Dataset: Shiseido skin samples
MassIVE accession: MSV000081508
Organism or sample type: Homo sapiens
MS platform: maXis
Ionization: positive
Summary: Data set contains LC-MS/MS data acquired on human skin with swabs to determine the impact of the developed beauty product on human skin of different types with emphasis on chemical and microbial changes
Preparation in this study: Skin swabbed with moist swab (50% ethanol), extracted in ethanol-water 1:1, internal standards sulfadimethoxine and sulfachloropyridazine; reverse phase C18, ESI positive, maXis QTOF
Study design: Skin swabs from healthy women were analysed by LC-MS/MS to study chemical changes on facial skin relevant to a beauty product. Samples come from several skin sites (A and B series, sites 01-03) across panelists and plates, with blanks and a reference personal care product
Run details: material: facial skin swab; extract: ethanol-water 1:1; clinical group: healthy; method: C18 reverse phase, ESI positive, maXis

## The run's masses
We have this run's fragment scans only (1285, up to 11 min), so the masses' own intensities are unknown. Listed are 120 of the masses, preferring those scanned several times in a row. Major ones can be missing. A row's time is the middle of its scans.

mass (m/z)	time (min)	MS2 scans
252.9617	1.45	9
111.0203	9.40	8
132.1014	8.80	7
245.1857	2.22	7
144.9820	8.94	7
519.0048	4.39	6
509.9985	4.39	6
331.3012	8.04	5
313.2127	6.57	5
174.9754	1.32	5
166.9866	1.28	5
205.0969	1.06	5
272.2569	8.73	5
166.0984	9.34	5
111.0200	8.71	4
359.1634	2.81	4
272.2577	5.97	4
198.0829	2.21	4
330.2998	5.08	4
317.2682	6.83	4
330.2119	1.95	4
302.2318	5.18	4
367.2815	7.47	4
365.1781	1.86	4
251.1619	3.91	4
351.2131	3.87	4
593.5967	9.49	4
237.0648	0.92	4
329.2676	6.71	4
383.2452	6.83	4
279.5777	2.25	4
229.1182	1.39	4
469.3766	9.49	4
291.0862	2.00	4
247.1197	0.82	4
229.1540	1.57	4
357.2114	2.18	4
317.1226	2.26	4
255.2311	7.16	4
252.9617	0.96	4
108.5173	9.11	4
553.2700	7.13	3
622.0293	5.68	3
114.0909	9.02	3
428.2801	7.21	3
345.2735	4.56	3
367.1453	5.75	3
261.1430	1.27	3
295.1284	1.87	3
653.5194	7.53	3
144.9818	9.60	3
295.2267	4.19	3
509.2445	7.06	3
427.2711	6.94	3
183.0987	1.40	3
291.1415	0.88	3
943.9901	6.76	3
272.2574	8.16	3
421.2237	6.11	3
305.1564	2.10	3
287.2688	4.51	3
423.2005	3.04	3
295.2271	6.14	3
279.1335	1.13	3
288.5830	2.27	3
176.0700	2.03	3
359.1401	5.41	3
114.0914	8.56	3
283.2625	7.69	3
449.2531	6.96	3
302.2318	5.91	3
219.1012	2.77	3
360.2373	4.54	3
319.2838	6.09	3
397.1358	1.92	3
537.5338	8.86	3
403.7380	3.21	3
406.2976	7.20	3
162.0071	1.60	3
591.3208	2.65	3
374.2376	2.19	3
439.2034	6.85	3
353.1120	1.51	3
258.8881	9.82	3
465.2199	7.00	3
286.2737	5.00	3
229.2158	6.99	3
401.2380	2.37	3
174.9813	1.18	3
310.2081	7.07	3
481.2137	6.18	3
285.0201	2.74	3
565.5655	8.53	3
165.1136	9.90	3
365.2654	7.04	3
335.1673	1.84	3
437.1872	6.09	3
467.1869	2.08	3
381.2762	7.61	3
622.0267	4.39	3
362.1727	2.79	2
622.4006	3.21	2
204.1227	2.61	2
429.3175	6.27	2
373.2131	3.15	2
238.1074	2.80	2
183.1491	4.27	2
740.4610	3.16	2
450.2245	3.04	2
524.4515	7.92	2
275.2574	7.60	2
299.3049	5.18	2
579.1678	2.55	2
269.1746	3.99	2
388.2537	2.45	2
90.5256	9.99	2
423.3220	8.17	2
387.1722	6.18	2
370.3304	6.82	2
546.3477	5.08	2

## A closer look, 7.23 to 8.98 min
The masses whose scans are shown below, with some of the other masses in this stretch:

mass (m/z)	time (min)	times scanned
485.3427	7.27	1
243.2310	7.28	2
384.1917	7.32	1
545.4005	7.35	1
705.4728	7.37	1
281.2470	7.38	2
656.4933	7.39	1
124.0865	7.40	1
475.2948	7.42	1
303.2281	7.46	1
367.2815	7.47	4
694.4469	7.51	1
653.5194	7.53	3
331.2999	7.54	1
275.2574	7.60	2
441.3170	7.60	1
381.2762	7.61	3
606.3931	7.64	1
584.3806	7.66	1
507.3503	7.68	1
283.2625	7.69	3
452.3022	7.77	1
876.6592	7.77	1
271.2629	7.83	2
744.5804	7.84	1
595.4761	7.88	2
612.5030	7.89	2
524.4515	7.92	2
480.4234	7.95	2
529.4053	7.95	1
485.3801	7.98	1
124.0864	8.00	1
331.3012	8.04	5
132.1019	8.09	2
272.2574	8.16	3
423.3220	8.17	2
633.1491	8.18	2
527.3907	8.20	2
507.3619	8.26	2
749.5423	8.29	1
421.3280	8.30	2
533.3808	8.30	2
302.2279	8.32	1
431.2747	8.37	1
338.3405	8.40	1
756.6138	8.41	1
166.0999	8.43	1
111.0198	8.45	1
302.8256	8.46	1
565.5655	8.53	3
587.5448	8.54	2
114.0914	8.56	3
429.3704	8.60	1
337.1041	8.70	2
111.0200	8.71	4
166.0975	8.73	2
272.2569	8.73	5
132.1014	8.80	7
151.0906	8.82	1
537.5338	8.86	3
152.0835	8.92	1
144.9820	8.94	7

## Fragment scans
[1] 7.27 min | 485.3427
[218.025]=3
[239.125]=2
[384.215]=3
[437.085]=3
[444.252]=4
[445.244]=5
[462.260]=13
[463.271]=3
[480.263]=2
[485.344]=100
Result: Ion formula C25H50NaO7+; adduct and structure open. This ion alone may not settle the call.

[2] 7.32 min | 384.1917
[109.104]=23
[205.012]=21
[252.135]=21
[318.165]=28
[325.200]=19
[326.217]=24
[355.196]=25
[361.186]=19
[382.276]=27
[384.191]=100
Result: Ion formula C24H27NNaO2+; adduct and structure open. This ion alone may not settle the call.

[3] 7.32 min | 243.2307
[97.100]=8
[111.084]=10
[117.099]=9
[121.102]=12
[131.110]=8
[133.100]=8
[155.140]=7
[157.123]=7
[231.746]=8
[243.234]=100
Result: Tentative composition C15H31O2+.

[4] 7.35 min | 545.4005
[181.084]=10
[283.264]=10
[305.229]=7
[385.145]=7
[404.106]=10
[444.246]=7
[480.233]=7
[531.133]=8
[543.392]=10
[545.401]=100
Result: Tentative composition C28H58NaO8+. This ion alone may not settle the call.

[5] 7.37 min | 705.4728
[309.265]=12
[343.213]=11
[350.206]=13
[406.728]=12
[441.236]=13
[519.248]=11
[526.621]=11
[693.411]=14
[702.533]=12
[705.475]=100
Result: Tentative composition C35H70NaO12+. This ion alone may not settle the call.

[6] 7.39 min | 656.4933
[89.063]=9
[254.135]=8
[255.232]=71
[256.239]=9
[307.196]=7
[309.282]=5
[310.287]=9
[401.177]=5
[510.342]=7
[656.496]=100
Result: Likely formula C33H66O11 ([M+NH4]+, ion C33H70NO11+). This scan alone may not settle the call.
Ranked candidates for C33H66O11 [M+NH4]+:
- 0.19 CCCCCCCCCCCCCC(=O)OCCOCCOCCOCCOCCOCCOCCOCCOCCOC (in silico)
- 0.81 not listed
Annotated peaks:
- 255.232: C16H31O2+
- 309.282: C20H37O2+
- 656.496: precursor

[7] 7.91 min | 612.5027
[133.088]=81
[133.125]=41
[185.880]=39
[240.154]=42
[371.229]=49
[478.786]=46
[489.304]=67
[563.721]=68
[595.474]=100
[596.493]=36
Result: Tentative composition C32H70NO9+. This scan alone may not settle the call. Much of the strong signal is not assigned to this ion.

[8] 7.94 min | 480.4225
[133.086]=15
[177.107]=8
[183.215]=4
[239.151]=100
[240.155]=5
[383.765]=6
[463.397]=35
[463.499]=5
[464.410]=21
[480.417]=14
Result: Likely formula C26H54O6 ([M+NH4]+, ion C26H58NO6+). This scan alone may not settle the call.
Ranked candidates for C26H54O6 [M+NH4]+:
- 0.33 2-[2-[2-[2-(2-hexadecoxyethoxy)ethoxy]ethoxy]ethoxy]ethanol, CCCCCCCCCCCCCCCCOCCOCCOCCOCCOCCO
- 0.67 not listed
Annotated peaks:
- 239.151: C10H23O6+
- 463.397: C26H55O6+ (loss of NH3)

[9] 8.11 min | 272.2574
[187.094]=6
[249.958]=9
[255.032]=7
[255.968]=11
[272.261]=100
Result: Tentative composition C16H34NO2+.

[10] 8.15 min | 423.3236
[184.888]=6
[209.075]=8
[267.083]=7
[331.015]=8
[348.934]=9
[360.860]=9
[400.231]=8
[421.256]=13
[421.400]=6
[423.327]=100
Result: Tentative composition C27H44NaO2+. This ion alone may not settle the call.

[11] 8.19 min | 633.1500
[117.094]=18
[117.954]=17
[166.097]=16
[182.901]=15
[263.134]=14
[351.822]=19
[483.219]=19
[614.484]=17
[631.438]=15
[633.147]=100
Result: Tentative composition C27H30NaO16+. This scan alone may not settle the call. Much of the strong signal is not assigned to this ion.

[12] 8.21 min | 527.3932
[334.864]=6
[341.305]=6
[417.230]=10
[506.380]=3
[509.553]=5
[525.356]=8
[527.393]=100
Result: Ion formula C28H56NaO7+; adduct and structure open. This ion alone may not settle the call.

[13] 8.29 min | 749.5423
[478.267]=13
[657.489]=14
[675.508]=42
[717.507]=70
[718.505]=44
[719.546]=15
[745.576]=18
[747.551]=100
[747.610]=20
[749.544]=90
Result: Mass differences fit CH5N to 718.505.

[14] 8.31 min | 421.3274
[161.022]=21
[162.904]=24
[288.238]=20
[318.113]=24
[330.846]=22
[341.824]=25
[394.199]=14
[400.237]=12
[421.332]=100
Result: Tentative composition C24H46NaO4+. This ion alone may not settle the call.

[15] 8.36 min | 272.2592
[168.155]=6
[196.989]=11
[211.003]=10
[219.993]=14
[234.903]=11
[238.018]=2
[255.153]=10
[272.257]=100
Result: Tentative composition C16H34NO2+.

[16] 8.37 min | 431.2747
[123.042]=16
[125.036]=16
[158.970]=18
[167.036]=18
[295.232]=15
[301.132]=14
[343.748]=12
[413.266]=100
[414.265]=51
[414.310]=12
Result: Tentative composition C24H40NaO5+.
Annotated peaks:
- 167.036: C8H7O4+
- 413.266: C24H38NaO4+ (loss of H2O)

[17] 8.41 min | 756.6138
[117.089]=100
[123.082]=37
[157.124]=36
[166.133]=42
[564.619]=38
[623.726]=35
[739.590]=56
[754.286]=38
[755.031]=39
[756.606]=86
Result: Mass differences fit NH3 to 739.590. By mass alone: 157.124 C9H17O2+, 123.082 C8H11O+.

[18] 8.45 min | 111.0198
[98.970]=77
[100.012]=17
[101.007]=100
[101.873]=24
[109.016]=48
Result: Tentative composition C2H8O3P+. This scan alone may not settle the call.

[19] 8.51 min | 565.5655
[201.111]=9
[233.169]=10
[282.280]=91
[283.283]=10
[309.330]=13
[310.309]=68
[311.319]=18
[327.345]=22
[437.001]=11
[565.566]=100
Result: Likely N-[2-(hexadecanoylamino)ethyl]octadecanamide, CCCCCCCCCCCCCCCCCC(=O)NCCNC(=O)CCCCCCCCCCCCCCC or a close isomer (C36H72N2O2, [M+H]+). Likely class: Fatty Acyls. This scan alone may not settle the call.
Annotated peaks:
- 282.280: C18H36NO+
- 309.330: C20H41N2+
- 310.309: C20H40NO+
- 565.566: precursor

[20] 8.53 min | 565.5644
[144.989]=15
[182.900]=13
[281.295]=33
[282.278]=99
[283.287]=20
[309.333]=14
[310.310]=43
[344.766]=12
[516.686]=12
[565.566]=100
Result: [M+H]+ of C36H72N2O2; a weak lead is N-[2-(hexadecanoylamino)ethyl]octadecanamide, CCCCCCCCCCCCCCCCCC(=O)NCCNC(=O)CCCCCCCCCCCCCCC or something close to it. This scan alone may not settle the call.
Annotated peaks:
- 281.295: C18H37N2+
- 282.278: C18H36NO+
- 310.310: C20H40NO+
- 565.566: precursor

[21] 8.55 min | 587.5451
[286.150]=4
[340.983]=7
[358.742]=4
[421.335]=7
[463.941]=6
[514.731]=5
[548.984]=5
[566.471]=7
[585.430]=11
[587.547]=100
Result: Appears at about the same time as scan 19, and the two masses fit one molecule, C36H72N2O2, as [M+H]+ there and [M+Na]+ here. That would make the ion C36H72N2NaO2+.

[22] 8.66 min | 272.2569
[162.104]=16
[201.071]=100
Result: Tentative composition C16H34NO2+. This scan alone may not settle the call.

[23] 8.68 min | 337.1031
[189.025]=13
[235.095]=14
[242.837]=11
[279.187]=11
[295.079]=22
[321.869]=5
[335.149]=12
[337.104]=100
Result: Ranked ion formulas (unconfirmed): C15H17N2O7+ 0.15.

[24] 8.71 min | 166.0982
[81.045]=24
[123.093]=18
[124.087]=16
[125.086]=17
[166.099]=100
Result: Likely formula C8H11N3O ([M+H]+, ion C8H12N3O+). This scan alone may not settle the call.
Annotated peaks:
- 81.045: C4H5N2+ (loss of C4H7NO)
- 123.093: C7H11N2+ (loss of HNCO)
- 124.087: C6H10N3+ (loss of C2H2O)
- 166.099: precursor

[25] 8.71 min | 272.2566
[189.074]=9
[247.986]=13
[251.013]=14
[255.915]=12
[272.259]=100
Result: Tentative composition C16H34NO2+. This scan alone may not settle the call.

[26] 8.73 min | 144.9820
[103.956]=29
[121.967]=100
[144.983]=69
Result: Tentative composition C5H2N2NaS+. This scan alone may not settle the call. Much of the strong signal is not assigned to this ion.

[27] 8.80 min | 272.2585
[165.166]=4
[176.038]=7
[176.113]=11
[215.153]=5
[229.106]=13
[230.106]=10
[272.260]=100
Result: Tentative composition C16H34NO2+.

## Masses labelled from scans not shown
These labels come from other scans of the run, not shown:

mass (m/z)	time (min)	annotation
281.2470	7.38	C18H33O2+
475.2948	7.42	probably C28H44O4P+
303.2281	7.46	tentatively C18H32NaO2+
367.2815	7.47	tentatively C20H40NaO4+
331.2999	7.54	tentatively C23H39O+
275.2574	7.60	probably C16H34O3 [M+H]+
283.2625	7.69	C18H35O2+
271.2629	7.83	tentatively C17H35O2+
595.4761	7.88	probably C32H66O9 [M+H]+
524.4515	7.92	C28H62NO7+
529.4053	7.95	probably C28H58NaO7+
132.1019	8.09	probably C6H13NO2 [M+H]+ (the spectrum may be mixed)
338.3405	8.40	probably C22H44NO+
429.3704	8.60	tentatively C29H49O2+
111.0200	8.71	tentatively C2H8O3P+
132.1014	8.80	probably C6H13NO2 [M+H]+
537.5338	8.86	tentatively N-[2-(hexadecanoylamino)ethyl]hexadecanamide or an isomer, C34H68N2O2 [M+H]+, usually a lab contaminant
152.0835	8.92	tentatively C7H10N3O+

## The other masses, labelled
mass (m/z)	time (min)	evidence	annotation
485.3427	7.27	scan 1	probably C25H50NaO7+
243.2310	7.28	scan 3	tentatively C15H31O2+
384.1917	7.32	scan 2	probably C24H27NNaO2+
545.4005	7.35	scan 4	tentatively C28H58NaO8+
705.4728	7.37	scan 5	tentatively C35H70NaO12+
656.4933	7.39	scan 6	probably C33H66O11 [M+NH4]+
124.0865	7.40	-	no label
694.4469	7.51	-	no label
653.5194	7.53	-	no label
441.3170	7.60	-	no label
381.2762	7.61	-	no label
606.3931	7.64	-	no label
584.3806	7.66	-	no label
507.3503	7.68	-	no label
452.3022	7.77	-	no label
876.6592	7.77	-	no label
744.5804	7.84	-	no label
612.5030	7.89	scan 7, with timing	probably [M+NH4]+ of the molecule that gives 595.4761 (C32H66O9)
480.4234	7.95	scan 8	probably C26H54O6 [M+NH4]+
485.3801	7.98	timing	probably [M+Na]+ of the molecule that gives 480.4234 (C26H54O6)
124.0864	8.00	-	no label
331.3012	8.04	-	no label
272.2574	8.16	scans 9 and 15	tentatively C16H34NO2+
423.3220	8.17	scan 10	tentatively C27H44NaO2+
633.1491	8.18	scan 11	tentatively C27H30NaO16+ (the spectrum may be mixed)
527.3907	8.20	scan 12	probably C28H56NaO7+
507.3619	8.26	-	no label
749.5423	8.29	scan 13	no label
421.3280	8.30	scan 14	tentatively C24H46NaO4+
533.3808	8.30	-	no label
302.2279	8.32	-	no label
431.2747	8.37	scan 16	tentatively C24H40NaO5+
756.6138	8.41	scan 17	no label
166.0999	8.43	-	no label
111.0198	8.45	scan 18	tentatively C2H8O3P+
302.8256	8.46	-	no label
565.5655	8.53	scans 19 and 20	likely N-[2-(hexadecanoylamino)ethyl]octadecanamide or an isomer, C36H72N2O2 [M+H]+, usually a lab contaminant
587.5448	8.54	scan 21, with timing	probably [M+Na]+ of the molecule that gives 565.5655 (likely N-[2-(hexadecanoylamino)ethyl]octadecanamide or an isomer), usually a lab contaminant
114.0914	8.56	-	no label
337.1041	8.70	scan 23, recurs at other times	no label (perhaps background, or a peak's tail)
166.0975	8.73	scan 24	probably C8H11N3O [M+H]+
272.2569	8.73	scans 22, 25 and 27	tentatively C16H34NO2+
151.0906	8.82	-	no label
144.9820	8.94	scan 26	tentatively C5H2N2NaS+ (the spectrum may be mixed)

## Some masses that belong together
- At 7.88 min, 2 masses probably come from one molecule, C32H66O9: 595.4761 [M+H]+ and 612.5030 [M+NH4]+.
- At 7.95 min, 2 masses probably come from one molecule, C26H54O6: 480.4234 [M+NH4]+ and 485.3801 [M+Na]+.
- At 8.53 min, 2 masses probably come from one molecule, likely N-[2-(hexadecanoylamino)ethyl]octadecanamide or an isomer (C36H72N2O2), usually a lab contaminant: 565.5655 [M+H]+ and 587.5448 [M+Na]+.